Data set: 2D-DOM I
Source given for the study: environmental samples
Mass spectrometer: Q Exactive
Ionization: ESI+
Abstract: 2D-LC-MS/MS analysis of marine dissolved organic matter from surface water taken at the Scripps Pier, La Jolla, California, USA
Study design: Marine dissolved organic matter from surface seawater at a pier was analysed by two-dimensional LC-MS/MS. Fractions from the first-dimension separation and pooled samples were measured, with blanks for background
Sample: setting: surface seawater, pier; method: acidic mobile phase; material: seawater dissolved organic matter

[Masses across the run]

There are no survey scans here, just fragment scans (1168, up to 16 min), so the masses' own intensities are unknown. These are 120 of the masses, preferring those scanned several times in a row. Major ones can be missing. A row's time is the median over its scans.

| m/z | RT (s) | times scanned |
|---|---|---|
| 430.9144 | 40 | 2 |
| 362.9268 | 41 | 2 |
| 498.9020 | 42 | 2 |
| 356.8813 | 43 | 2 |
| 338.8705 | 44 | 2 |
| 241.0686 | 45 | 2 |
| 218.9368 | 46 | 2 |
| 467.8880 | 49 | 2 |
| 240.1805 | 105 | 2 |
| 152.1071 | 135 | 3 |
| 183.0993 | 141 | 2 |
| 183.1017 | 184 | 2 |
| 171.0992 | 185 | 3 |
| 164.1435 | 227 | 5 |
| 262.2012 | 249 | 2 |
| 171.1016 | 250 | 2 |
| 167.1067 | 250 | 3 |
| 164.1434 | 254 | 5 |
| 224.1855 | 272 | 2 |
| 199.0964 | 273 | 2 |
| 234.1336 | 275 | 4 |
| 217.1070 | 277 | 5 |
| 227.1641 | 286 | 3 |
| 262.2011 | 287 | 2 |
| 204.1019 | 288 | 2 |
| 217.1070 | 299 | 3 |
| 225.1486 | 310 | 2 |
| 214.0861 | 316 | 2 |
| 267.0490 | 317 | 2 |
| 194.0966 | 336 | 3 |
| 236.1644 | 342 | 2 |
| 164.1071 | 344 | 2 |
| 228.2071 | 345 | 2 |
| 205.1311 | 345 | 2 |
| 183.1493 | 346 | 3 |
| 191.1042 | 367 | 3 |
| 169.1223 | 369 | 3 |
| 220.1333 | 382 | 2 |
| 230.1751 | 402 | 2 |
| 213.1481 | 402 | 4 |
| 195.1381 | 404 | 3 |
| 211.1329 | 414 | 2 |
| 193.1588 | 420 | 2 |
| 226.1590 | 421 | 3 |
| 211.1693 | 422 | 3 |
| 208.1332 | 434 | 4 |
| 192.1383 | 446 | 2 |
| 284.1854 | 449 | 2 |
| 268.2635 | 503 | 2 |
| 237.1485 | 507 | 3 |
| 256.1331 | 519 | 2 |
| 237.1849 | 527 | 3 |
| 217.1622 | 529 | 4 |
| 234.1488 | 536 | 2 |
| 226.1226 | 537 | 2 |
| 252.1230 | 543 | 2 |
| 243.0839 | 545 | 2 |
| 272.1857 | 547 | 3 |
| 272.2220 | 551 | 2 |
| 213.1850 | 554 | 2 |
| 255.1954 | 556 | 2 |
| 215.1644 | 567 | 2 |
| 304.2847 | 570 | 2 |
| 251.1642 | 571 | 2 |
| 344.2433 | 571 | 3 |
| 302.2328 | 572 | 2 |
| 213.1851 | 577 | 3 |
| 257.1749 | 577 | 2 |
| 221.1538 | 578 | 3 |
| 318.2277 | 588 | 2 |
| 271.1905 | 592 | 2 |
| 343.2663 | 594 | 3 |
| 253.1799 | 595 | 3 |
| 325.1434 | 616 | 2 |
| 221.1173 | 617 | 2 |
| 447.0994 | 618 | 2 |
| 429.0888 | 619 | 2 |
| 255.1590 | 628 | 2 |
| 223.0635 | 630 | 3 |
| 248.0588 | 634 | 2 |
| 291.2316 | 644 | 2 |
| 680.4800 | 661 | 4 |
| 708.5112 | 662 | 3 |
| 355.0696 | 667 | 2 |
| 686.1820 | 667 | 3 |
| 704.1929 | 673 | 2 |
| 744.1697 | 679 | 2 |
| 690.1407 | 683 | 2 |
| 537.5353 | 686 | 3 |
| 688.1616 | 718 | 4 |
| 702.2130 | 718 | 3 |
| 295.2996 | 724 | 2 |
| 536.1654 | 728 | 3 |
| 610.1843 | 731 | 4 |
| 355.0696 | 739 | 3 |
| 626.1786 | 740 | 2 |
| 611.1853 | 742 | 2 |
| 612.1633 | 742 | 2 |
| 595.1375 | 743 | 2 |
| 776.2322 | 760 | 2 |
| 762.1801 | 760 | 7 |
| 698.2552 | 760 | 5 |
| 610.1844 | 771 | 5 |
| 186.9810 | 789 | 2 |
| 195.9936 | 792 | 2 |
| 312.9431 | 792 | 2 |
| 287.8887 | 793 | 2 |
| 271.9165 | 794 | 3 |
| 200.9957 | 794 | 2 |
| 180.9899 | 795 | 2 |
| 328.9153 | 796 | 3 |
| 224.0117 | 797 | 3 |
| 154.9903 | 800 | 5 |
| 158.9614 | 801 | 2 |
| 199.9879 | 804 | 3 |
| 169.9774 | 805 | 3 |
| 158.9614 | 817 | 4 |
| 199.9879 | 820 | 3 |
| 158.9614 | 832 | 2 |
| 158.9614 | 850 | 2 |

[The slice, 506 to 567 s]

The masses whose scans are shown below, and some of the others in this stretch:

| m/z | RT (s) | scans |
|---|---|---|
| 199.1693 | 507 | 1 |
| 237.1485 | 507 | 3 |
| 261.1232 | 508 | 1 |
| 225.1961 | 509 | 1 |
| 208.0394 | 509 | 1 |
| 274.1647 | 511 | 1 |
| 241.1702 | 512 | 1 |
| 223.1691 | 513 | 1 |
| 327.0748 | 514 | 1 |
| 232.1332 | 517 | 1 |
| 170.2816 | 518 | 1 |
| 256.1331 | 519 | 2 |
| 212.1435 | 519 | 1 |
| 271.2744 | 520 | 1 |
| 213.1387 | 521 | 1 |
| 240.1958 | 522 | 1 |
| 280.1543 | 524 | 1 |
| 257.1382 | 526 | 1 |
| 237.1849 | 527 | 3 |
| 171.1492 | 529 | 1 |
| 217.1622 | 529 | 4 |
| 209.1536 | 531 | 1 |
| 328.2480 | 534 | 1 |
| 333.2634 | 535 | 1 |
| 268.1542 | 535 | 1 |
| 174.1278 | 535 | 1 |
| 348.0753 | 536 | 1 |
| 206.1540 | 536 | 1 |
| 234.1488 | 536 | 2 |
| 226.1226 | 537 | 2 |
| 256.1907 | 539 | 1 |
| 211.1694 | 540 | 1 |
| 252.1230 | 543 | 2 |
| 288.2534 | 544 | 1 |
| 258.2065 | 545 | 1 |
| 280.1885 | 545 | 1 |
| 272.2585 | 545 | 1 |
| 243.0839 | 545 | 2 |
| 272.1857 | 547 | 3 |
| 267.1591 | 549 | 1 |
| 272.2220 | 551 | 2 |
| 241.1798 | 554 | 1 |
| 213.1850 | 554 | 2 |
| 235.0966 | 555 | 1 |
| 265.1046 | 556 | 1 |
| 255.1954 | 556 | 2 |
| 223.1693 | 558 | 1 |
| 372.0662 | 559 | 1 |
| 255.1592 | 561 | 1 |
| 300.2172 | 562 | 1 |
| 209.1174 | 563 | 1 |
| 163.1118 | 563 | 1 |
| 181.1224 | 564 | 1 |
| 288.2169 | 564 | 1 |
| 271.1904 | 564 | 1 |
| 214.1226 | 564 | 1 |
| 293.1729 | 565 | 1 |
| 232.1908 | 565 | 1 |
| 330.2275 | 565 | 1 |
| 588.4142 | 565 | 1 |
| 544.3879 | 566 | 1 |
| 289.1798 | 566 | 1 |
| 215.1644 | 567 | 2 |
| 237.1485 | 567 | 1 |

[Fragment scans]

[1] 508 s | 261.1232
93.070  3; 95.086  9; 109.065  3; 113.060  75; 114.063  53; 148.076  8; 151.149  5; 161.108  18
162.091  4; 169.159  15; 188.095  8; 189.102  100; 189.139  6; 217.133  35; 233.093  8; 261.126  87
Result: Losses from the precursor: CO2 to 217.133. Fragments with one fitting formula: 161.108 C10H13N2+, 113.060 C6H9O2+, 95.086 C7H11+.

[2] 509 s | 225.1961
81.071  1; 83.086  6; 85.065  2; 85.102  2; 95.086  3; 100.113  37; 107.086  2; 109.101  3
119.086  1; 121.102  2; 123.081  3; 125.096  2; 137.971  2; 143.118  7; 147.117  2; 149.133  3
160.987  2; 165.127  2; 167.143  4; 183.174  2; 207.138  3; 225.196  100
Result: [M+H]+ of C13H24N2O, probably Dicyclohexylurea, O=C(NC1CCCCC1)NC1CCCCC1. Class: Organic carbonic acids and derivatives.
Chance of each structure for C13H24N2O [M+H]+:
- Dicyclohexylurea, O=C(NC1CCCCC1)NC1CCCCC1, p=89%
- other, p=11%
Peaks:
- 225.196 = C13H25N2O+ (precursor)
- 183.174 = C12H23O+ (CH2N2 lost)
- 167.143 = C11H19O+ (C2H6N2 lost)
- 165.127 = C11H17O+ (C2H8N2 lost)
- 149.133 = C11H17+ (C2H8N2O lost)
- 147.117 = C11H15+
- 143.118 = C7H15N2O+ (piece *NC(=O)NC1CCCCC1)
- 125.096 = C8H13O+ (C5H12N2 lost)
- 123.081 = C8H11O+ (C5H14N2 lost)
- 121.102 = C9H13+ (C4H12N2O lost)
- 119.086 = C9H11+
- 109.101 = C8H13+ (C5H12N2O lost)
- 107.086 = C8H11+ (C5H14N2O lost)
- 100.113 = C6H14N+ (piece *NC1CCCCC1)
- 95.086 = C7H11+ (C6H14N2O lost)
- 85.102 = C6H13+ (piece *C1CCCCC1)
- 85.065 = C5H9O+ (C8H16N2 lost)
- 83.086 = C6H11+ (piece *C1CCCCC1)
- 81.071 = C6H9+ (C7H16N2O lost)

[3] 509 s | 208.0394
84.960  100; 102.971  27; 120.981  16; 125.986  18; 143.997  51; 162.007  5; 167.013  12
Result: Likely calcium adduct ion: CaC7H10N3O2+.

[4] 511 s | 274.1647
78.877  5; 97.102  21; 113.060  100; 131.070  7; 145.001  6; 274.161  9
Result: Ion formula probably C13H24NO5+. This scan alone may not settle the call.
Peaks:
- 131.070 = C6H11O3+ (C7H13NO2 lost)
- 113.060 = C6H9O2+ (C7H15NO3 lost)
- 97.102 = C7H13+ (C6H11NO5 lost)

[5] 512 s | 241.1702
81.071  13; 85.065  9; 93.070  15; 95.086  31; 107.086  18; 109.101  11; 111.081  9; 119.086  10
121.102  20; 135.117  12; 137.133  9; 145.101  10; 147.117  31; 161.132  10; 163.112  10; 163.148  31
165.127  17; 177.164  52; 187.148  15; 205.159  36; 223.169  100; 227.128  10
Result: Fragments with one fitting formula: 163.148 C12H19+, 161.132 C12H17+, 147.117 C11H15+, 145.101 C11H13+, 137.133 C10H17+, 135.117 C10H15+, 121.102 C9H13+, 119.086 C9H11+, 109.101 C8H13+, 107.086 C8H11+, 95.086 C7H11+, 93.070 C7H9+, 81.071 C6H9+.

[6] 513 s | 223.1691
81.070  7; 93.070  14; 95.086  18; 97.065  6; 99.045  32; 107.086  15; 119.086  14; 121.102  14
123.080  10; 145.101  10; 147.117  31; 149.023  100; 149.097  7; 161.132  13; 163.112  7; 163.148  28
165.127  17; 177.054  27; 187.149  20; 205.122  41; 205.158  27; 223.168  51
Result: Composition C14H23O2+; not identified further.
Peaks:
- 223.168 = C14H23O2+ (precursor)
- 187.149 = C14H19+ (2 H2O lost)
- 165.127 = C11H17O+ (C3H6O lost)
- 163.148 = C12H19+ (C2H4O2 lost)
- 163.112 = C11H15O+ (C3H8O lost)
- 161.132 = C12H17+ (C2H6O2 lost)
- 149.097 = C10H13O+ (C4H10O lost)
- 147.117 = C11H15+ (C3H8O2 lost)
- 145.101 = C11H13+
- 123.080 = C8H11O+ (C6H12O lost)
- 121.102 = C9H13+ (C5H10O2 lost)
- 119.086 = C9H11+ (C5H12O2 lost)
- 107.086 = C8H11+ (C6H12O2 lost)
- 99.045 = C5H7O2+ (C9H16 lost)
- 97.065 = C6H9O+ (C8H14O lost)
- 95.086 = C7H11+ (C7H12O2 lost)
- 93.070 = C7H9+ (C7H14O2 lost)
- 81.070 = C6H9+ (C8H14O2 lost)

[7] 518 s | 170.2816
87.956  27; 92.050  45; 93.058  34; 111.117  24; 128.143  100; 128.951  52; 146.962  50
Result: No annotation.

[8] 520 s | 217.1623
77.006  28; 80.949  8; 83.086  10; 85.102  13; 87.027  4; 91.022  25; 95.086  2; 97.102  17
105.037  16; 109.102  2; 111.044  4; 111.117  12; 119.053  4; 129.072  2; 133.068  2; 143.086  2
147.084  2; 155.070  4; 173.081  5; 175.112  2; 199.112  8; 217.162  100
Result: Likely formula C12H24OS ([M+H]+, ion C12H25OS+). This scan alone may not settle the call.
Peaks:
- 217.162 = C12H25OS+ (precursor)
- 147.084 = C7H15OS+ (C5H10 lost)
- 133.068 = C6H13OS+ (C6H12 lost)
- 119.053 = C5H11OS+ (C7H14 lost)
- 111.117 = C8H15+ (C4H10OS lost)
- 109.102 = C8H13+
- 105.037 = C4H9OS+ (C8H16 lost)
- 97.102 = C7H13+ (C5H12OS lost)
- 95.086 = C7H11+
- 91.022 = C3H7OS+ (C9H18 lost)
- 87.027 = C4H7S+ (C8H18O lost)
- 85.102 = C6H13+ (C6H12OS lost)
- 83.086 = C6H11+ (C6H14OS lost)
- 77.006 = C2H5OS+ (C10H20 lost)

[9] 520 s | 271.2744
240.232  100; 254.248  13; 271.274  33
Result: Tentatively N-[3-(methylamino)propyl]dodecanamide, CCCCCCCCCCCC(=O)NCCCNC or a related isomer (C16H34N2O, [M+H]+).
Peaks:
- 271.274 = C16H35N2O+ (precursor)
- 254.248 = C16H32NO+ (NH3 lost)
- 240.232 = C15H30NO+ (CH5N lost)

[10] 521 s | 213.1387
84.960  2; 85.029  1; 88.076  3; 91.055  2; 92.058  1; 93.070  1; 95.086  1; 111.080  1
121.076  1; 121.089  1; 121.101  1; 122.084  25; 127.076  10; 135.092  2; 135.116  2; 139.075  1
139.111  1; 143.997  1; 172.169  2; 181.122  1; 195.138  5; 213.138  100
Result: Likely formula C14H16N2 ([M+H]+, ion C14H17N2+).
Peaks:
- 213.138 = C14H17N2+ (precursor)
- 135.116 = C10H15+ (C4H2N2 lost)
- 135.092 = C8H11N2+ (C6H6 lost)
- 122.084 = C7H10N2+•
- 121.101 = C9H13+ (C5H4N2 lost)
- 121.076 = C7H9N2+ (C7H8 lost)
- 95.086 = C7H11+ (C7H6N2 lost)
- 93.070 = C7H9+ (C7H8N2 lost)
- 91.055 = C7H7+ (C7H10N2 lost)

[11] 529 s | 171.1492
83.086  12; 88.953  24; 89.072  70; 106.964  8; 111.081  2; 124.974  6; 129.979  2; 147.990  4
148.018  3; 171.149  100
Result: Likely formula C9H18N2O ([M+H]+, ion C9H19N2O+).
Peaks:
- 171.149 = C9H19N2O+ (precursor)
- 89.072 = C3H9N2O+ (C6H10 lost)
- 83.086 = C6H11+ (C3H8N2O lost)

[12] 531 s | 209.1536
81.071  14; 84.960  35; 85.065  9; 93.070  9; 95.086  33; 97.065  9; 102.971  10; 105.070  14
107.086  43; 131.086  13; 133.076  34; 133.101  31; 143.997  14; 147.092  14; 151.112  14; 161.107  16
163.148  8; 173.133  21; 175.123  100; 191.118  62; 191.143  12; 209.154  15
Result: Likely formula C13H20O2 ([M+H]+, ion C13H21O2+). Much of the strong signal is not assigned to this ion.

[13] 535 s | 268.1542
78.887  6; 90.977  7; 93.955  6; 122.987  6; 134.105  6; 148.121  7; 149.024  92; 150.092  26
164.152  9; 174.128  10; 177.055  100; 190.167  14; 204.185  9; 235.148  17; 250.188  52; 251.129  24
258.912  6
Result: Composition C14H22NO4+; not identified further.

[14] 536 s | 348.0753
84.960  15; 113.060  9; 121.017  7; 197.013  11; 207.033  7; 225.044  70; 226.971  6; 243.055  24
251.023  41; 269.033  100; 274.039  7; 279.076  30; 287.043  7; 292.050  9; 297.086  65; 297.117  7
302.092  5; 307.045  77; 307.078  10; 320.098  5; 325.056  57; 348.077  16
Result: Reads as metal adduct ion.

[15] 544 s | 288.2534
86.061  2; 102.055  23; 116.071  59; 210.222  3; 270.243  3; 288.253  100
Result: Tentatively 2-(dodecylamino)-3-hydroxybutanoic acid, CCCCCCCCCCCCNC(C(=O)O)C(C)O or a related isomer (C16H33NO3, [M+H]+).
Peaks:
- 288.253 = C16H34NO3+ (precursor)
- 270.243 = C16H32NO2+ (H2O lost)
- 210.222 = C14H28N+ (C2H6O3 lost)
- 116.071 = C5H10NO2+ (C11H24O lost)
- 102.055 = C4H8NO2+ (C12H26O lost)

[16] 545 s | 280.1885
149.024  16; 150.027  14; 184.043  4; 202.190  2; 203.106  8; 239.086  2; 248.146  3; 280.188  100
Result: Composition C14H27NNaO3+; not identified further. This ion alone may not settle the call.

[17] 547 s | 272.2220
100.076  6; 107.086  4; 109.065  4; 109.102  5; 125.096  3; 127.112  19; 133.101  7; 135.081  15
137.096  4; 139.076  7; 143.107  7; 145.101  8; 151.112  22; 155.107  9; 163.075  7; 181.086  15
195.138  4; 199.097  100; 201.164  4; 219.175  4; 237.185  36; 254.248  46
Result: Ion formula probably C15H30NO3+. Much of the strong signal is not assigned to this ion.

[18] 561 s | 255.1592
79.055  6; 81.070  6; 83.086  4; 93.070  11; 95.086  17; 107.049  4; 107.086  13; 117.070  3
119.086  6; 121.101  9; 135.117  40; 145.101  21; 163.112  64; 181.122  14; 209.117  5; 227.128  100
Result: Likely formula C14H22O4 ([M+H]+, ion C14H23O4+).
Peaks:
- 227.128 = C12H19O4+ (C2H4 lost)
- 209.117 = C12H17O3+ (C2H6O lost)
- 181.122 = C11H17O2+ (C3H6O2 lost)
- 163.112 = C11H15O+ (C3H8O3 lost)
- 145.101 = C11H13+
- 135.117 = C10H15+ (C4H8O4 lost)
- 121.101 = C9H13+ (C5H10O4 lost)
- 119.086 = C9H11+ (C5H12O4 lost)
- 107.086 = C8H11+ (C6H12O4 lost)
- 107.049 = C7H7O+ (C7H16O3 lost)
- 95.086 = C7H11+ (C7H12O4 lost)
- 93.070 = C7H9+ (C7H14O4 lost)
- 81.070 = C6H9+ (C8H14O4 lost)
- 79.055 = C6H7+ (C8H16O4 lost)

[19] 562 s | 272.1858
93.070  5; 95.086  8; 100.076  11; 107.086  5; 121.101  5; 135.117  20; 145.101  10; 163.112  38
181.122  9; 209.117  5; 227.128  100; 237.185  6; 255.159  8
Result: Composition C14H26NO4+; not identified further.
Peaks:
- 255.159 = C14H23O4+ (NH3 lost)
- 227.128 = C12H19O4+ (C2H7N lost)
- 209.117 = C12H17O3+
- 181.122 = C11H17O2+ (C3H9NO2 lost)
- 163.112 = C11H15O+
- 145.101 = C11H13+
- 135.117 = C10H15+ (C4H11NO4 lost)
- 121.101 = C9H13+ (C5H13NO4 lost)
- 107.086 = C8H11+ (C6H15NO4 lost)
- 95.086 = C7H11+ (C7H15NO4 lost)
- 93.070 = C7H9+ (C7H17NO4 lost)

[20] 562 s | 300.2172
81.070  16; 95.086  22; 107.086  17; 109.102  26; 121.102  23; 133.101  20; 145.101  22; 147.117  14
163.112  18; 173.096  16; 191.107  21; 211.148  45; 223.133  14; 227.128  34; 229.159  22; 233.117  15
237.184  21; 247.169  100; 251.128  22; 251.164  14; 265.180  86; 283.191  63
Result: Likely formula C16H26O4 ([M+NH4]+, ion C16H30NO4+).
Peaks:
- 283.191 = C16H27O4+ (NH3 lost)
- 265.180 = C16H25O3+ (H2O + NH3 lost)
- 251.164 = C15H23O3+
- 247.169 = C16H23O2+ (2 H2O + NH3 lost)
- 229.159 = C16H21O+
- 227.128 = C12H19O4+ (C4H11N lost)
- 223.133 = C13H19O3+
- 211.148 = C16H19+
- 163.112 = C11H15O+
- 147.117 = C11H15+
- 145.101 = C11H13+
- 133.101 = C10H13+
- 121.102 = C9H13+ (C7H17NO4 lost)
- 109.102 = C8H13+ (C8H17NO4 lost)
- 107.086 = C8H11+ (C8H19NO4 lost)
- 95.086 = C7H11+
- 81.070 = C6H9+

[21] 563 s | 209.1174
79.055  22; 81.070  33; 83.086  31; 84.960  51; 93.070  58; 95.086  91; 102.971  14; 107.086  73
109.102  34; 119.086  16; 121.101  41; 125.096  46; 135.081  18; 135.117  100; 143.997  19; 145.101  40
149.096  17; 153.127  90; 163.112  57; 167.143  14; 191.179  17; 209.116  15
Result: Composition C12H17O3+; not identified further.
Peaks:
- 209.116 = C12H17O3+ (precursor)
- 163.112 = C11H15O+ (CH2O2 lost)
- 153.127 = C10H17O+ (C2O2 lost)
- 149.096 = C10H13O+ (C2H4O2 lost)
- 145.101 = C11H13+ (CH2O2 + H2O lost)
- 135.117 = C10H15+ (C2H2O3 lost)
- 135.081 = C9H11O+ (C3H6O2 lost)
- 125.096 = C8H13O+ (C4H4O2 lost)
- 121.101 = C9H13+ (C3H4O3 lost)
- 119.086 = C9H11+ (C3H6O3 lost)
- 109.102 = C8H13+ (C4H4O3 lost)
- 107.086 = C8H11+ (C4H6O3 lost)
- 95.086 = C7H11+ (C5H6O3 lost)
- 93.070 = C7H9+ (C5H8O3 lost)
- 83.086 = C6H11+ (C6H6O3 lost)
- 81.070 = C6H9+ (C6H8O3 lost)
- 79.055 = C6H7+ (C6H10O3 lost)

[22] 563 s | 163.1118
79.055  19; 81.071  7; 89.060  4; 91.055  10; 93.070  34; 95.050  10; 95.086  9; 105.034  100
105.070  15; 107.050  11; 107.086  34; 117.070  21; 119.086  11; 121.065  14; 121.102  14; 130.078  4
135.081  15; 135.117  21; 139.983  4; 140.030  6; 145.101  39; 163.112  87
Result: Composition C11H15O+; not identified further.
Peaks:
- 163.112 = C11H15O+ (precursor)
- 145.101 = C11H13+ (H2O lost)
- 135.117 = C10H15+ (CO lost)
- 135.081 = C9H11O+ (C2H4 lost)
- 121.102 = C9H13+ (C2H2O lost)
- 121.065 = C8H9O+ (C3H6 lost)
- 119.086 = C9H11+ (C2H4O lost)
- 117.070 = C9H9+ (C2H6O lost)
- 107.086 = C8H11+ (C3H4O lost)
- 107.050 = C7H7O+ (C4H8 lost)
- 105.070 = C8H9+ (C3H6O lost)
- 105.034 = C7H5O+ (C4H10 lost)
- 95.086 = C7H11+ (C4H4O lost)
- 95.050 = C6H7O+ (C5H8 lost)
- 93.070 = C7H9+ (C4H6O lost)
- 91.055 = C7H7+ (C4H8O lost)
- 81.071 = C6H9+ (C5H6O lost)
- 79.055 = C6H7+ (C5H8O lost)

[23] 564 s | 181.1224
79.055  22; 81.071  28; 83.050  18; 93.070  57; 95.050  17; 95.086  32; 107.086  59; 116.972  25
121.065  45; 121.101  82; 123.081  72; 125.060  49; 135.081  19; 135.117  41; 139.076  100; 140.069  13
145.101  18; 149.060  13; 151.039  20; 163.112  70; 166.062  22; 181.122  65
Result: Composition C11H17O2+; not identified further.
Peaks:
- 181.122 = C11H17O2+ (precursor)
- 163.112 = C11H15O+ (H2O lost)
- 145.101 = C11H13+ (2 H2O lost)
- 139.076 = C8H11O2+ (C3H6 lost)
- 135.117 = C10H15+ (CH2O2 lost)
- 135.081 = C9H11O+ (C2H6O lost)
- 125.060 = C7H9O2+ (C4H8 lost)
- 123.081 = C8H11O+ (C3H6O lost)
- 121.101 = C9H13+ (C2H4O2 lost)
- 121.065 = C8H9O+ (C3H8O lost)
- 107.086 = C8H11+ (C3H6O2 lost)
- 95.086 = C7H11+ (C4H6O2 lost)
- 95.050 = C6H7O+ (C5H10O lost)
- 93.070 = C7H9+ (C4H8O2 lost)
- 83.050 = C5H7O+ (C6H10O lost)
- 81.071 = C6H9+ (C5H8O2 lost)
- 79.055 = C6H7+ (C5H10O2 lost)

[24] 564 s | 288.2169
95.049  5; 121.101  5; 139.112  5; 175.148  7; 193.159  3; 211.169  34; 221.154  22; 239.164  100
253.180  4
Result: Likely formula C15H26O4 ([M+NH4]+, ion C15H30NO4+).
Peaks:
- 253.180 = C15H25O3+ (H2O + NH3 lost)
- 239.164 = C14H23O3+
- 221.154 = C14H21O2+
- 211.169 = C13H23O2+ (C2H7NO2 lost)
- 175.148 = C13H19+
- 139.112 = C9H15O+ (C6H15NO3 lost)
- 121.101 = C9H13+
- 95.049 = C6H7O+

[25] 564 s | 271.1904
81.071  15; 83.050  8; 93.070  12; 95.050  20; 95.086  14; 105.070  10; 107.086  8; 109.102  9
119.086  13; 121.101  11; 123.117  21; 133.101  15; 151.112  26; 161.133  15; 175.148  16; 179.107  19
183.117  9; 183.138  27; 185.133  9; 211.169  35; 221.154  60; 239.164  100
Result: Elutes with scan 24, and the two masses fit one molecule, C15H26O4, as [M+NH4]+ there and [M+H]+ here. The ion is then C15H27O4+.
Peaks:
- 239.164 = C14H23O3+ (CH4O lost)
- 221.154 = C14H21O2+
- 211.169 = C13H23O2+ (C2H4O2 lost)
- 185.133 = C14H17+
- 183.138 = C11H19O2+ (C4H8O2 lost)
- 183.117 = C14H15+
- 175.148 = C13H19+
- 161.133 = C12H17+
- 151.112 = C10H15O+ (C5H12O3 lost)
- 133.101 = C10H13+
- 123.117 = C9H15+ (C6H12O4 lost)
- 121.101 = C9H13+ (C6H14O4 lost)
- 119.086 = C9H11+
- 109.102 = C8H13+ (C7H14O4 lost)
- 107.086 = C8H11+ (C7H16O4 lost)
- 105.070 = C8H9+
- 95.086 = C7H11+ (C8H16O4 lost)
- 95.050 = C6H7O+ (C9H20O3 lost)
- 93.070 = C7H9+ (C8H18O4 lost)
- 83.050 = C5H7O+ (C10H20O3 lost)
- 81.071 = C6H9+ (C9H18O4 lost)

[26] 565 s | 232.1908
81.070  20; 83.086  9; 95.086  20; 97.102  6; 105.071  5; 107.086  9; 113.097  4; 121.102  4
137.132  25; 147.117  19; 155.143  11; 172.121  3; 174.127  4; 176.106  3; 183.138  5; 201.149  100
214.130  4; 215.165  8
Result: Composition C12H26NO3+; not identified further.
Peaks:
- 215.165 = C12H23O3+ (NH3 lost)
- 201.149 = C11H21O3+ (CH5N lost)
- 183.138 = C11H19O2+
- 155.143 = C10H19O+ (C2H7NO2 lost)
- 147.117 = C11H15+
- 137.132 = C10H17+
- 113.097 = C7H13O+ (C5H13NO2 lost)
- 107.086 = C8H11+
- 105.071 = C8H9+
- 97.102 = C7H13+ (C5H13NO3 lost)
- 95.086 = C7H11+
- 83.086 = C6H11+ (C6H15NO3 lost)
- 81.070 = C6H9+

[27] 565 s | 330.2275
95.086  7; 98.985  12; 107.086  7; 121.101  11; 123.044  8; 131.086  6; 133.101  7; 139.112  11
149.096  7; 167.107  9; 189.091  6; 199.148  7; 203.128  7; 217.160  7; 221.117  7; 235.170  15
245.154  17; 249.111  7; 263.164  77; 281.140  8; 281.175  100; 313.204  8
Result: Likely formula C17H28O5 ([M+NH4]+, ion C17H32NO5+).
Peaks:
- 281.175 = C16H25O4+
- 263.164 = C16H23O3+
- 245.154 = C16H21O2+
- 235.170 = C15H23O2+
- 217.160 = C15H21O+
- 203.128 = C10H19O4+ (C7H13NO lost)
- 199.148 = C15H19+
- 167.107 = C10H15O2+ (C7H17NO3 lost)
- 149.096 = C10H13O+
- 139.112 = C9H15O+ (C8H17NO4 lost)
- 133.101 = C10H13+
- 131.086 = C10H11+
- 123.044 = C7H7O2+
- 121.101 = C9H13+
- 107.086 = C8H11+
- 95.086 = C7H11+

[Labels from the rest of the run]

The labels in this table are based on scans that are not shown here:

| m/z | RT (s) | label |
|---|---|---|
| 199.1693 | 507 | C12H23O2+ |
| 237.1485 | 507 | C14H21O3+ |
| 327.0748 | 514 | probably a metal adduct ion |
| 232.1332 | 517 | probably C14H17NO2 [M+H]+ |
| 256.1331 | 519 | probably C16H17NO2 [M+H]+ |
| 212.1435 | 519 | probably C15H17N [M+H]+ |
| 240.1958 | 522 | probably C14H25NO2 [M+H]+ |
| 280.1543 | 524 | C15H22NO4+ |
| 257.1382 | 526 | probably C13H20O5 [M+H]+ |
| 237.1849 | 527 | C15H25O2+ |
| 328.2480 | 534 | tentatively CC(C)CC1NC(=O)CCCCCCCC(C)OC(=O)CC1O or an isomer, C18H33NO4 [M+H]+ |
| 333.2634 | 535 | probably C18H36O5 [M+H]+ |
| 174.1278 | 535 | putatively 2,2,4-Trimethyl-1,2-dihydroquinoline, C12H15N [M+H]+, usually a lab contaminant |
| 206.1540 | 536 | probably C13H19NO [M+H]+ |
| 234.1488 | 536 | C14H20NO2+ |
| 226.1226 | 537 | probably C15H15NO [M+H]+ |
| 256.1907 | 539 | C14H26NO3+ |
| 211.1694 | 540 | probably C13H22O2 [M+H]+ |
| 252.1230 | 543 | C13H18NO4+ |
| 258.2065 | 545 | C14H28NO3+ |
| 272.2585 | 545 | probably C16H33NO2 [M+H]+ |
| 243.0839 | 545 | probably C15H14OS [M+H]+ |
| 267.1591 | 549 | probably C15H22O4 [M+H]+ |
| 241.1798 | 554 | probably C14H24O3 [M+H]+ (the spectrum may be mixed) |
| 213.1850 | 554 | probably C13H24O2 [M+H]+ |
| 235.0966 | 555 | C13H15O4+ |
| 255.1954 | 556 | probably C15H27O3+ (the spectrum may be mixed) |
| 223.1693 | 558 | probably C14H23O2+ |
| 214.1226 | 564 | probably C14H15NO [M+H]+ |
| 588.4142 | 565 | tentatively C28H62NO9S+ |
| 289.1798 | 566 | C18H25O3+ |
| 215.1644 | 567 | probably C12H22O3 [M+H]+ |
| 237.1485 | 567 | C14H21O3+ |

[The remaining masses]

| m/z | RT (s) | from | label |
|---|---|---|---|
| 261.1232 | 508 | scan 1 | unlabelled |
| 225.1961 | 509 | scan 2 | likely Dicyclohexylurea, C13H24N2O [M+H]+, usually a lab contaminant |
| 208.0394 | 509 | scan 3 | probably a calcium adduct ion |
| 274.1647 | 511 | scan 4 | tentatively C13H24NO5+ |
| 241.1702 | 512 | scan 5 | unlabelled |
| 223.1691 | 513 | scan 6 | C14H23O2+ |
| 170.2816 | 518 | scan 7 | unlabelled |
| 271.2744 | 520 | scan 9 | tentatively N-[3-(methylamino)propyl]dodecanamide or an isomer, C16H34N2O [M+H]+, usually a lab contaminant |
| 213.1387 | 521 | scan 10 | probably C14H16N2 [M+H]+ |
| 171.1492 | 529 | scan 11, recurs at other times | probably C9H18N2O [M+H]+ (perhaps background, or a peak's tail) |
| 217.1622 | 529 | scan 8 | probably C12H24OS [M+H]+ |
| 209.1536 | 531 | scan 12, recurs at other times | probably C13H20O2 [M+H]+ (the spectrum may be mixed) (perhaps background, or a peak's tail) |
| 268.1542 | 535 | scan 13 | probably C14H22NO4+ |
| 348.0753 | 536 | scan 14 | probably a metal adduct ion |
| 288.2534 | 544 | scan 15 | tentatively 2-(dodecylamino)-3-hydroxybutanoic acid or an isomer, C16H33NO3 [M+H]+ |
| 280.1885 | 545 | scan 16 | probably C14H27NNaO3+ |
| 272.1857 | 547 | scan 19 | C14H26NO4+ |
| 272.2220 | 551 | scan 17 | tentatively C15H30NO3+ (the spectrum may be mixed) |
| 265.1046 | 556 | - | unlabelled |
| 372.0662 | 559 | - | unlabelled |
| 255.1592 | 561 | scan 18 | probably C14H22O4 [M+H]+ |
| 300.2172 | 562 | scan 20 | probably C16H26O4 [M+NH4]+ |
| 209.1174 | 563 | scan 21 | C12H17O3+ |
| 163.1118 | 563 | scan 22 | C11H15O+ |
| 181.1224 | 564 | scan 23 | C11H17O2+ |
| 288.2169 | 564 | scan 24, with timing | probably [M+NH4]+ of the molecule that gives 271.1904 (C15H26O4) |
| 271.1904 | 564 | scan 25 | probably C15H26O4 [M+H]+ |
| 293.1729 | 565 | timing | probably [M+Na]+ of the molecule that gives 271.1904 (C15H26O4) |
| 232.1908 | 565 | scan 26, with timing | probably [M+NH4]+ of the molecule that gives 215.1644 (C12H22O3) |
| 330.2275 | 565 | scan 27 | probably C17H28O5 [M+NH4]+ |
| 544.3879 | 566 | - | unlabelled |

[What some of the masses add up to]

- At 564 s, 3 masses probably come from one molecule, C15H26O4: 271.1904 [M+H]+, 293.1729 [M+Na]+ and 288.2169 [M+NH4]+.
- At 567 s, 2 masses probably come from one molecule, C12H22O3: 215.1644 [M+H]+ and 232.1908 [M+NH4]+.